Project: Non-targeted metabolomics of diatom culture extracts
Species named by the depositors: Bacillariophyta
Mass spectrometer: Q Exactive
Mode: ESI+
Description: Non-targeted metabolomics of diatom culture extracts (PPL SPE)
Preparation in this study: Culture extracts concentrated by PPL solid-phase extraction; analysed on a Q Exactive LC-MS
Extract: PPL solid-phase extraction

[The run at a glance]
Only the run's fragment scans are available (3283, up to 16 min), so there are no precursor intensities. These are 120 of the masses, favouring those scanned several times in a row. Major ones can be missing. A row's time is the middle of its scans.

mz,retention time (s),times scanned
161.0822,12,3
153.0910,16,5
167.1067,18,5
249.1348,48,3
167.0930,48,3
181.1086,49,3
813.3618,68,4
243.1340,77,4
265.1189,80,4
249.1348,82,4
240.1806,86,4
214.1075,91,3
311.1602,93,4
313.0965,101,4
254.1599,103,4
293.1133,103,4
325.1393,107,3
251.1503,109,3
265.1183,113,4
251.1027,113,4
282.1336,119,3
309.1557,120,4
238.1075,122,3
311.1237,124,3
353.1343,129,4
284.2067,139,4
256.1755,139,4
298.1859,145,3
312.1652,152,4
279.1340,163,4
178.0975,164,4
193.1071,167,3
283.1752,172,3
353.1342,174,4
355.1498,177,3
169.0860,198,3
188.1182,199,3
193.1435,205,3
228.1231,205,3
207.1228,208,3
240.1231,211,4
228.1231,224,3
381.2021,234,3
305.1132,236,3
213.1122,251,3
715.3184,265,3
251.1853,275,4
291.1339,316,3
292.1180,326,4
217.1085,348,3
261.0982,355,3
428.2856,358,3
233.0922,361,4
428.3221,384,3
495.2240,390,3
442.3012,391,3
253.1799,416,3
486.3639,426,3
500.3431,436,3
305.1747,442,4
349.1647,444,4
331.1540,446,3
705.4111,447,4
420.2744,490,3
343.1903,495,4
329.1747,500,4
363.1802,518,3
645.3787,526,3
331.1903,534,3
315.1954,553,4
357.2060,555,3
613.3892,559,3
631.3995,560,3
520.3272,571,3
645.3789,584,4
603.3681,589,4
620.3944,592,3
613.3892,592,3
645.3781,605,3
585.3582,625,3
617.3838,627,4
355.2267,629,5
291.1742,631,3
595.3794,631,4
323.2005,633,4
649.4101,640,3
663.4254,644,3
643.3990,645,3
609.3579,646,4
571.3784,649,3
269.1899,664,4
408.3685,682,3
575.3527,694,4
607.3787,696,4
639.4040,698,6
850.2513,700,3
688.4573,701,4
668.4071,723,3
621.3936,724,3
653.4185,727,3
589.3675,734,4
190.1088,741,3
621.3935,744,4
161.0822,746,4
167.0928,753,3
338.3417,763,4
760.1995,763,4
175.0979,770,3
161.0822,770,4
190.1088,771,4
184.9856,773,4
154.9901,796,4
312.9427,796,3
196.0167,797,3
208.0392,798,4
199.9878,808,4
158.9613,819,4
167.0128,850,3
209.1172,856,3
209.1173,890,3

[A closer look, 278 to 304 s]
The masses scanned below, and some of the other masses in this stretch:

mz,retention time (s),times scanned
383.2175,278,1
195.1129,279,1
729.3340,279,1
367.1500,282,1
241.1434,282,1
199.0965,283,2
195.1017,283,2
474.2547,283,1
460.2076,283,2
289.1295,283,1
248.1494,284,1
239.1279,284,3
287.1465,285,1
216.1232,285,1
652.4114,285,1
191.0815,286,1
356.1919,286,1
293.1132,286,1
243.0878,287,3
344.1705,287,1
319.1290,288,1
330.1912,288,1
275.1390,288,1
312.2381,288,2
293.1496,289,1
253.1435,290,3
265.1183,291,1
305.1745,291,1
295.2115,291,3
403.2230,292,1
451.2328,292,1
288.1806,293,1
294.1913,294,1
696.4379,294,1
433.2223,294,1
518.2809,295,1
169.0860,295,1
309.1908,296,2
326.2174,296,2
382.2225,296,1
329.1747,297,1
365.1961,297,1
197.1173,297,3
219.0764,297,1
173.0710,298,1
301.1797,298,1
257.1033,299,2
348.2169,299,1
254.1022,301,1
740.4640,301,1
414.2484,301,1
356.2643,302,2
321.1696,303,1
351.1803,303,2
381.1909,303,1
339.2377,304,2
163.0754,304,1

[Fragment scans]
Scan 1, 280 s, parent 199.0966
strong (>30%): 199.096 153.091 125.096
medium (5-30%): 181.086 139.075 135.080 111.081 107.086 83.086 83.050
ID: Composition C10H15O4+; not identified further.
Peak formulas, by exact mass: 83.050 C5H7O+; 83.086 C6H11+; 107.086 C8H11+ (loss of C2H4O4); 111.081 C7H11O+ (loss of C3H4O3); 125.096 C8H13O+ (loss of C2H2O3); 139.075 C8H11O2+ (loss of C2H4O2); 153.091 C9H13O2+ (loss of CH2O2); 181.086 C10H13O3+ (loss of H2O); 199.096 precursor

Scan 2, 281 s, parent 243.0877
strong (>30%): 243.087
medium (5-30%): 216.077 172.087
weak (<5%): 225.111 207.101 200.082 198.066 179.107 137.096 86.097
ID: lumichrome, Cc1cc2nc3[nH]c(=O)[nH]c(=O)c3nc2cc1C or a close isomer (C12H10N4O2, [M+H]+). Class: Pteridines and derivatives.
Chance of each structure for C12H10N4O2 [M+H]+: lumichrome, Cc1cc2nc3[nH]c(=O)[nH]c(=O)c3nc2cc1C, p=45%; other, p=55%
Peak formulas, by exact mass: 172.087 C10H10N3+ (loss of C2HNO2); 198.066 C11H8N3O+ (loss of CH3NO); 200.082 C11H10N3O+ (loss of HNCO); 216.077 C11H10N3O2+ (loss of HCN); 243.087 precursor

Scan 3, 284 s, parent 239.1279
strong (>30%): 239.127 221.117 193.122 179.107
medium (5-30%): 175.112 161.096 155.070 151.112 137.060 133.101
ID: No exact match. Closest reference: artemisinin, CC1CCC2C(C)C(=O)OC3OC4(C)CCC1C32OO4 ([M+H-H2O]+ 265.1434), shifted by -26.0157 (-C2H2). Ion formula C13H19O4+. The link is tentative.
Peak formulas, by exact mass: 151.112 C10H15O+ (loss of C3H4O3); 161.096 C11H13O+ (loss of C2H6O3); 175.112 C12H15O+ (loss of CH2O2 + H2O); 179.107 C11H15O2+ (loss of C2H4O2); 193.122 C12H17O2+ (loss of CH2O2); 221.117 C13H17O3+ (loss of H2O); 239.127 precursor

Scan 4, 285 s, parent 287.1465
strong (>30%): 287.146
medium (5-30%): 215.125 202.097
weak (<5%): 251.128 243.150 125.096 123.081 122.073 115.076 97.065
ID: Ion formula probably C12H24NaO6+.
Peak formulas, by exact mass: 97.065 C6H9O+; 125.096 C8H13O+; 215.125 C9H20NaO4+ (loss of C3H4O2); 287.146 precursor

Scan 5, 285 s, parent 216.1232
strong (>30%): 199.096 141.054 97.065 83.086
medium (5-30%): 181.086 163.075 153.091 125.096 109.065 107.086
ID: Likely formula C10H14O4 ([M+NH4]+, ion C10H18NO4+).
Peak formulas, by exact mass: 83.086 C6H11+; 97.065 C6H9O+; 107.086 C8H11+; 109.065 C7H9O+; 125.096 C8H13O+ (loss of C2H5NO3); 141.054 C7H9O3+ (loss of C3H9NO); 153.091 C9H13O2+ (loss of CH5NO2); 163.075 C10H11O2+ (loss of 2 H2O + NH3); 181.086 C10H13O3+ (loss of H2O + NH3); 199.096 C10H15O4+ (loss of NH3)

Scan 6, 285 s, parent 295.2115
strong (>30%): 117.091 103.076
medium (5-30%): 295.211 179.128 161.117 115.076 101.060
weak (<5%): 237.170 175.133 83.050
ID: Likely formula C14H30O6 ([M+H]+, ion C14H31O6+). Class: Organooxygen compounds.
Chance of each structure for C14H30O6 [M+H]+: CC(O)COC(C)COC(C)COC(C)COCCO (in silico), p=14%; CC(O)COCC(C)OCCOC(C)COCC(C)O, p=3%; other, p=83%
Peak formulas, by exact mass: 83.050 C5H7O+; 101.060 C5H9O2+; 103.076 C5H11O2+; 115.076 C6H11O2+; 117.091 C6H13O2+; 161.117 C8H17O3+; 179.128 C8H19O4+; 295.211 precursor

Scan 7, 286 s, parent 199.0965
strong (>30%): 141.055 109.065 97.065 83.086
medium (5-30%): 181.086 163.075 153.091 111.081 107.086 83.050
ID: Elutes with scan 5, and together they fit one molecule, C10H14O4, as [M+NH4]+ there and [M+H]+ here. That would make the ion C10H15O4+.
Peak formulas, by exact mass: 83.050 C5H7O+; 83.086 C6H11+; 97.065 C6H9O+; 107.086 C8H11+ (loss of C2H4O4); 109.065 C7H9O+ (loss of C3H6O3); 111.081 C7H11O+ (loss of C3H4O3); 141.055 C7H9O3+ (loss of C3H6O); 153.091 C9H13O2+ (loss of CH2O2); 163.075 C10H11O2+ (loss of 2 H2O); 181.086 C10H13O3+ (loss of H2O)

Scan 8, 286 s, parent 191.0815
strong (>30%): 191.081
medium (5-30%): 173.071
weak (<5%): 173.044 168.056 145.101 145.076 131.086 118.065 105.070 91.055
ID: Likely formula C10H10N2O2 ([M+H]+, ion C10H11N2O2+).
Peak formulas, by exact mass: 91.055 C7H7+; 105.070 C8H9+ (loss of C2H2N2O2); 118.065 C8H8N+ (loss of C2H3NO2); 145.076 C9H9N2+ (loss of CH2O2); 173.071 C10H9N2O+ (loss of H2O); 191.081 precursor

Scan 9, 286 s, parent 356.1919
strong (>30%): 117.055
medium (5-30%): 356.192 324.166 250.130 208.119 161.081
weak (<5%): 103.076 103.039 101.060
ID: Tentative formulas, best first: C14H30NO9+, score 0.59. If right, neutral C14H26O9, [M+NH4]+. Assuming C14H30NO9+: assigned product ions: 324.166 C13H26NO8+, 250.130 C10H20NO6+, 161.081 C7H13O4+, 117.055 C5H9O3+. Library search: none.

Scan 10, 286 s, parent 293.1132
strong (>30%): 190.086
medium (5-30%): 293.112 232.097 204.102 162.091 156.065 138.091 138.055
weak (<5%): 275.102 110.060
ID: Likely formula C14H16N2O5 ([M+H]+, ion C14H17N2O5+).
Peak formulas, by exact mass: 110.060 C6H8NO+; 138.055 C7H8NO2+; 138.091 C8H12NO+; 156.065 C7H10NO3+; 162.091 C10H12NO+; 190.086 C11H12NO2+; 204.102 C12H14NO2+ (loss of C2H3NO3); 232.097 C13H14NO3+ (loss of CH3NO2); 293.112 precursor

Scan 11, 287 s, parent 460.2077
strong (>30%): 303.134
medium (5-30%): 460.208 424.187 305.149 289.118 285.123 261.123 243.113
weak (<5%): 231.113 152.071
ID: Ion C23H30N3O7+; neutral C23H29N3O7, RDBE 11; structure open.
Peak formulas, by exact mass: 152.071 C8H10NO2+; 243.113 C14H15N2O2+; 261.123 C14H17N2O3+; 285.123 C16H17N2O3+; 289.118 C15H17N2O4+; 303.134 C16H19N2O4+; 305.149 C16H21N2O4+; 424.187 C23H26N3O5+ (loss of 2 H2O); 460.208 precursor

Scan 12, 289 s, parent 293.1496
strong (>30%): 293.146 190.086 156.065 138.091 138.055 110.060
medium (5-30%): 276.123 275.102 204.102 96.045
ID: Composition C15H21N2O4+; not identified further.
Peak formulas, by exact mass: 96.045 C5H6NO+; 110.060 C6H8NO+; 138.055 C7H8NO2+; 138.091 C8H12NO+; 156.065 C7H10NO3+; 190.086 C11H12NO2+; 204.102 C12H14NO2+ (loss of C3H7NO2); 276.123 C15H18NO4+ (loss of NH3); 293.146 precursor

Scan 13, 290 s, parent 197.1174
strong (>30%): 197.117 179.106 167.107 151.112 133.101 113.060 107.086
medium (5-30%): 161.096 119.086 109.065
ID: Composition C11H17O3+; not identified further.
Peak formulas, by exact mass: 107.086 C8H11+ (loss of C3H6O3); 109.065 C7H9O+ (loss of C4H8O2); 113.060 C6H9O2+ (loss of C5H8O); 119.086 C9H11+ (loss of C2H6O3); 151.112 C10H15O+ (loss of CH2O2); 161.096 C11H13O+ (loss of 2 H2O); 167.107 C10H15O2+ (loss of CH2O); 179.106 C11H15O2+ (loss of H2O); 197.117 precursor

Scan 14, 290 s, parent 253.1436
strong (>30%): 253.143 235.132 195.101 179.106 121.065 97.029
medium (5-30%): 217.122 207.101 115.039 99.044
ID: Likely formula C14H20O4 ([M+H]+, ion C14H21O4+).
Peak formulas, by exact mass: 97.029 C5H5O2+; 99.044 C5H7O2+; 115.039 C5H7O3+; 121.065 C8H9O+; 179.106 C11H15O2+ (loss of C3H6O2); 195.101 C11H15O3+ (loss of C3H6O); 207.101 C12H15O3+ (loss of C2H6O); 217.122 C14H17O2+ (loss of 2 H2O); 235.132 C14H19O3+ (loss of H2O); 253.143 precursor

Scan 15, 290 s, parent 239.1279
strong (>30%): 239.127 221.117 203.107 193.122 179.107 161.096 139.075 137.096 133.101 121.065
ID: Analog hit: artemisinin | CC1CCC2C(C)C(=O)OC3OC4(C)CCC1C32OO4 | [M+H-H2O]+ | delta -26.0157 | -C2H2. Ion formula C13H19O4+. The scaffold is a hypothesis.
Peak formulas, by exact mass: 121.065 C8H9O+; 137.096 C9H13O+; 139.075 C8H11O2+; 161.096 C11H13O+ (loss of C2H6O3); 179.107 C11H15O2+ (loss of C2H4O2); 193.122 C12H17O2+ (loss of CH2O2); 203.107 C13H15O2+ (loss of 2 H2O); 221.117 C13H17O3+ (loss of H2O); 239.127 precursor

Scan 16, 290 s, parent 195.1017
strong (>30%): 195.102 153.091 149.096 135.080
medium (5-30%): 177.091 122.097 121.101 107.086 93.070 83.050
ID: Composition C11H15O3+; not identified further.
Peak formulas, by exact mass: 83.050 C5H7O+; 93.070 C7H9+; 107.086 C8H11+ (loss of C3H4O3); 153.091 C9H13O2+ (loss of C2H2O); 177.091 C11H13O2+ (loss of H2O); 195.102 precursor

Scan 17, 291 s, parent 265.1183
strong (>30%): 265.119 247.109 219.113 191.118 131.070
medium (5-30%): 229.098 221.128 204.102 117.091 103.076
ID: Likely formula C13H16N2O4 ([M+H]+, ion C13H17N2O4+).
Peak formulas, by exact mass: 103.076 C5H11O2+; 117.091 C6H13O2+; 131.070 C6H11O3+; 191.118 C11H15N2O+ (loss of C2H2O3); 204.102 C12H14NO2+ (loss of CH3NO2); 219.113 C12H15N2O2+ (loss of CH2O2); 221.128 C12H17N2O2+ (loss of CO2); 229.098 C13H13N2O2+ (loss of 2 H2O); 247.109 C13H15N2O3+ (loss of H2O); 265.119 precursor

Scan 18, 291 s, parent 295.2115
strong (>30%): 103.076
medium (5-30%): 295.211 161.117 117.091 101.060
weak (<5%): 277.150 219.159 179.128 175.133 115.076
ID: Likely formula C14H30O6 ([M+H]+, ion C14H31O6+). Class: Organooxygen compounds.
Chance of each structure for C14H30O6 [M+H]+: CC(O)COC(C)COC(C)COC(C)COCCO (in silico), p=14%; CC(O)COCC(C)OCCOC(C)COCC(C)O, p=3%; other, p=83%
Peak formulas, by exact mass: 101.060 C5H9O2+; 103.076 C5H11O2+; 117.091 C6H13O2+; 161.117 C8H17O3+; 295.211 precursor

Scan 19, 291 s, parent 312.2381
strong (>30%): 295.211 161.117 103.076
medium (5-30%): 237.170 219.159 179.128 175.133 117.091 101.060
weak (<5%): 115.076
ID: Elutes with scan 6, and the two masses fit one molecule, C14H30O6, as [M+H]+ there and [M+NH4]+ here. The ion is then C14H34NO6+.
Chance of each structure for C14H30O6 [M+NH4]+: OCCCOCCCOCCCOCCOCCCO (in silico), p=10%; OCCCOCCCOCCCOCCCOCCO (in silico), p=3%; other, p=87%
Peak formulas, by exact mass: 101.060 C5H9O2+; 103.076 C5H11O2+; 117.091 C6H13O2+; 161.117 C8H17O3+; 179.128 C8H19O4+; 219.159 C11H23O4+; 237.170 C11H25O5+ (loss of C3H9NO); 295.211 C14H31O6+ (loss of NH3)

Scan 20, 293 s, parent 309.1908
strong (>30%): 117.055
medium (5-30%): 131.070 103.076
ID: Likely formula C14H28O7 ([M+H]+, ion C14H29O7+).
Peak formulas, by exact mass: 103.076 C5H11O2+; 117.055 C5H9O3+; 131.070 C6H11O3+

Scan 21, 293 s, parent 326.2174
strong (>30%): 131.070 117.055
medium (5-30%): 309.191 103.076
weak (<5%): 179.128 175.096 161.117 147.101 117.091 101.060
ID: Appears at about the same time as scan 20, and together they fit one molecule, C14H28O7, as [M+H]+ there and [M+NH4]+ here. The ion is then C14H32NO7+.
Peak formulas, by exact mass: 103.076 C5H11O2+; 117.055 C5H9O3+; 131.070 C6H11O3+; 161.117 C8H17O3+; 175.096 C8H15O4+; 309.191 C14H29O7+ (loss of NH3)

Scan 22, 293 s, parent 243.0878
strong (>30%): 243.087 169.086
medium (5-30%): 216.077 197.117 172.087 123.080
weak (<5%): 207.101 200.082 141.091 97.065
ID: Composition C12H11N4O2+; not identified further.

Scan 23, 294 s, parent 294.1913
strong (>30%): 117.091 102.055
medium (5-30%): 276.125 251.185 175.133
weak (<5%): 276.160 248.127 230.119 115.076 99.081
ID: Ion formula probably C13H28NO6+. This spectrum alone may not be enough to confirm it.
Peak formulas, by exact mass: 117.091 C6H13O2+; 175.133 C9H19O3+; 251.185 C12H27O5+ (loss of HNCO)

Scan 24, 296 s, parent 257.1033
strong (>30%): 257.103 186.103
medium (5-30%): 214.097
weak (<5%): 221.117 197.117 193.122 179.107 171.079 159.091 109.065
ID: Tentatively Lumiflavin, Cc1cc2nc3c(O)nc(=O)nc-3n(C)c2cc1C or a related isomer (C13H12N4O2, [M+H]+).
Chance of each structure for C13H12N4O2 [M+H]+: Lumiflavin, Cc1cc2nc3c(O)nc(=O)nc-3n(C)c2cc1C, p=35%; other, p=65%
Peak formulas, by exact mass: 109.065 C7H9O+; 186.103 C11H12N3+ (loss of C2HNO2); 214.097 C12H12N3O+ (loss of HNCO); 257.103 precursor

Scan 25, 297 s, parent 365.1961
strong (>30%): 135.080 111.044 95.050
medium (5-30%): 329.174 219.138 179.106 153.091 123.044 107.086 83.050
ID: Likely formula C20H28O6 ([M+H]+, ion C20H29O6+).
Peak formulas, by exact mass: 83.050 C5H7O+; 95.050 C6H7O+; 107.086 C8H11+; 111.044 C6H7O2+; 123.044 C7H7O2+; 153.091 C9H13O2+; 179.106 C11H15O2+; 219.138 C14H19O2+; 329.174 C20H25O4+ (loss of 2 H2O)

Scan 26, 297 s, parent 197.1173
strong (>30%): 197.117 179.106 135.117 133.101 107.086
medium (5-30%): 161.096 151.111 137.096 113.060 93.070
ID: Loliolide, C11H16O3, [M+H]+, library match (level 2). SMILES CC1(C)CC(O)CC2(C)OC(=O)C=C12.
Peak formulas, by exact mass: 93.070 C7H9+; 107.086 C8H11+ (loss of C3H6O3); 113.060 C6H9O2+ (loss of C5H8O); 135.117 C10H15+ (loss of CH2O3); 137.096 C9H13O+ (loss of C2H4O2); 151.111 C10H15O+ (loss of CH2O2); 161.096 C11H13O+ (loss of 2 H2O); 179.106 C11H15O2+ (loss of H2O); 197.117 precursor

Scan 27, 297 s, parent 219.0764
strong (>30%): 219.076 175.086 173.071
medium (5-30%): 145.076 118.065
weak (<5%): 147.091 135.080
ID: Likely formula C11H10N2O3 ([M+H]+, ion C11H11N2O3+).
Peak formulas, by exact mass: 118.065 C8H8N+; 145.076 C9H9N2+ (loss of C2H2O3); 173.071 C10H9N2O+ (loss of CH2O2); 175.086 C10H11N2O+ (loss of CO2); 219.076 precursor

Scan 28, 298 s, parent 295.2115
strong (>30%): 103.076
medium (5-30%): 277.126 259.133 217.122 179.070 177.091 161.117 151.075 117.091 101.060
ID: Likely formula C14H30O6 ([M+H]+, ion C14H31O6+).
Peak formulas, by exact mass: 101.060 C5H9O2+; 103.076 C5H11O2+; 117.091 C6H13O2+; 151.075 C9H11O2+; 161.117 C8H17O3+

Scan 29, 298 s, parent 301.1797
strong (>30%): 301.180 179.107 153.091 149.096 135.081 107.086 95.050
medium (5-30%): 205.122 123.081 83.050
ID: Composition C19H25O3+; not identified further.
Peak formulas, by exact mass: 83.050 C5H7O+; 95.050 C6H7O+; 107.086 C8H11+; 153.091 C9H13O2+; 179.107 C11H15O2+; 205.122 C13H17O2+ (loss of C6H8O); 301.180 precursor

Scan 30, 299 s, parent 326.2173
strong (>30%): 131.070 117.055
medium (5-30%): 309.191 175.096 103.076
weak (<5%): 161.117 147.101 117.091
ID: Comes out with scan 20, and the two masses fit one molecule, C14H28O7, as [M+H]+ there and [M+NH4]+ here. That would make the ion C14H32NO7+.
Peak formulas, by exact mass: 103.076 C5H11O2+; 117.055 C5H9O3+; 131.070 C6H11O3+; 175.096 C8H15O4+; 309.191 C14H29O7+ (loss of NH3)

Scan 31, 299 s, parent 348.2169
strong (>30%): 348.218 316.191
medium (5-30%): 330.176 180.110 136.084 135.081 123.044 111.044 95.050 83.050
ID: Composition C20H30NO4+; not identified further.
Peak formulas, by exact mass: 83.050 C5H7O+; 95.050 C6H7O+; 111.044 C6H7O2+; 123.044 C7H7O2+; 316.191 C19H26NO3+ (loss of CH4O); 348.218 precursor

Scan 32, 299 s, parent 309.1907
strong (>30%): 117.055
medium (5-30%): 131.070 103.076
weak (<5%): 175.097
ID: Likely formula C14H28O7 ([M+H]+, ion C14H29O7+).
Peak formulas, by exact mass: 103.076 C5H11O2+; 117.055 C5H9O3+; 131.070 C6H11O3+

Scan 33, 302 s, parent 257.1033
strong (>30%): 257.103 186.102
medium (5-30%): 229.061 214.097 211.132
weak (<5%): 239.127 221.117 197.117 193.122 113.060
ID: Tentatively Lumiflavin, Cc1cc2nc3c(O)nc(=O)nc-3n(C)c2cc1C or a related isomer (C13H12N4O2, [M+H]+).
Chance of each structure for C13H12N4O2 [M+H]+: Lumiflavin, Cc1cc2nc3c(O)nc(=O)nc-3n(C)c2cc1C, p=34%; other, p=66%
Peak formulas, by exact mass: 113.060 C6H9O2+; 186.102 C11H12N3+ (loss of C2HNO2); 214.097 C12H12N3O+ (loss of HNCO); 257.103 precursor

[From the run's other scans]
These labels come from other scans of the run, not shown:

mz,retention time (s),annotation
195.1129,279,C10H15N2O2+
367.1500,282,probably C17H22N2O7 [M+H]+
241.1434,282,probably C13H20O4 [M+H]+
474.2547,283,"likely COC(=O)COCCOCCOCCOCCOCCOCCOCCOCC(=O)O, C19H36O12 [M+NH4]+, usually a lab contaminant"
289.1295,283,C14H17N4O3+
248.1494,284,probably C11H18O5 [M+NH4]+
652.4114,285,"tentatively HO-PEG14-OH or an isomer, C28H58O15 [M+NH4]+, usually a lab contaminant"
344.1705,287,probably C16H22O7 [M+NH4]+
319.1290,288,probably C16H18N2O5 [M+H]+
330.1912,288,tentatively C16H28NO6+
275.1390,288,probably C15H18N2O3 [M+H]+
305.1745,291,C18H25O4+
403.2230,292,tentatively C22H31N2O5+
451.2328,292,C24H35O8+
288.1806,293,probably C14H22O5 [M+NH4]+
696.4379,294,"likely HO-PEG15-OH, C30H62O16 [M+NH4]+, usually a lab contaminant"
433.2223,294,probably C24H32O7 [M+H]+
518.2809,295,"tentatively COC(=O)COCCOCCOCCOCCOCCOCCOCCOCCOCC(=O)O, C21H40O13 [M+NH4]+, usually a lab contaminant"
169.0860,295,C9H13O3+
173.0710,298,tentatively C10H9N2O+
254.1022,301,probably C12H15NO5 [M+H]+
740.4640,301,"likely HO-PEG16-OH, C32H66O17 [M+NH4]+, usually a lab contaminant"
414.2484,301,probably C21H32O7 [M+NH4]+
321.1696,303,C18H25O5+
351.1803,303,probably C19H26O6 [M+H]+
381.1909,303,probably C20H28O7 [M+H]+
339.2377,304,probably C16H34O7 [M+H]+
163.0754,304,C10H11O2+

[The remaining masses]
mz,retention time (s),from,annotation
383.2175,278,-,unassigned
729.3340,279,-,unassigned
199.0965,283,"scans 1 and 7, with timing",probably [M+H]+ of the molecule that gives 216.1232 (C10H14O4)
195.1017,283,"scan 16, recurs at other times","C11H15O3+ (perhaps background, or a peak's tail)"
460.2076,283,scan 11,C23H30N3O7+
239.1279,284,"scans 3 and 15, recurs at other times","C13H19O4+ (perhaps background, or a peak's tail)"
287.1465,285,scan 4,tentatively C12H24NaO6+
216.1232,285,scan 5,probably C10H14O4 [M+NH4]+
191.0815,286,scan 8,probably C10H10N2O2 [M+H]+
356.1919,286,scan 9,unassigned
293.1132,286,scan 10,probably C14H16N2O5 [M+H]+
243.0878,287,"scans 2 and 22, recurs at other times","lumichrome or an isomer, C12H10N4O2 [M+H]+ (perhaps background, or a peak's tail)"
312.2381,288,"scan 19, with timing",probably [M+NH4]+ of the molecule that gives 295.2115 (C14H30O6)
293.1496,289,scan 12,C15H21N2O4+
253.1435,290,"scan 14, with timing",probably [M+H-H2O]+ of the molecule that gives 288.1806 (C14H22O5)
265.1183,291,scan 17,probably C13H16N2O4 [M+H]+
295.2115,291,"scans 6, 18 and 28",probably C14H30O6 [M+H]+
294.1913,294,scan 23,tentatively C13H28NO6+
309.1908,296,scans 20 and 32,probably C14H28O7 [M+H]+
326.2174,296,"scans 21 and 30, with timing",probably [M+NH4]+ of the molecule that gives 309.1908 (C14H28O7)
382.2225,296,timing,probably [M+NH4]+ of the molecule that gives 365.1961 (C20H28O6)
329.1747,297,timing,probably [M+H-2H2O]+ of the molecule that gives 365.1961 (C20H28O6)
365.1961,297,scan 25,probably C20H28O6 [M+H]+
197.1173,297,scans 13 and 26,"putatively Loliolide, C11H16O3 [M+H]+"
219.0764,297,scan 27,probably C11H10N2O3 [M+H]+
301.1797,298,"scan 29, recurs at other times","C19H25O3+ (perhaps background, or a peak's tail)"
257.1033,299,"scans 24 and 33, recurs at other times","tentatively Lumiflavin or an isomer, C13H12N4O2 [M+H]+ (perhaps background, or a peak's tail)"
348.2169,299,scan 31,C20H30NO4+
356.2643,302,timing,probably [M+NH4]+ of the molecule that gives 339.2377 (C16H34O7)

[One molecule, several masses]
- At 285 s, 2 masses probably come from one molecule, C10H14O4: 216.1232 [M+NH4]+ and 199.0965 [M+H]+.
- At 291 s, 2 masses probably come from one molecule, C14H30O6: 295.2115 [M+H]+ and 312.2381 [M+NH4]+.
- At 293 s, 2 masses probably come from one molecule, C14H22O5: 288.1806 [M+NH4]+ and 253.1435 [M+H-H2O]+.
- At 296 s, 2 masses probably come from one molecule, C14H28O7: 309.1908 [M+H]+ and 326.2174 [M+NH4]+.
- At 297 s, 3 masses probably come from one molecule, C20H28O6: 365.1961 [M+H]+, 382.2225 [M+NH4]+ and 329.1747 [M+H-2H2O]+.
- At 304 s, 2 masses probably come from one molecule, C16H34O7: 339.2377 [M+H]+ and 356.2643 [M+NH4]+.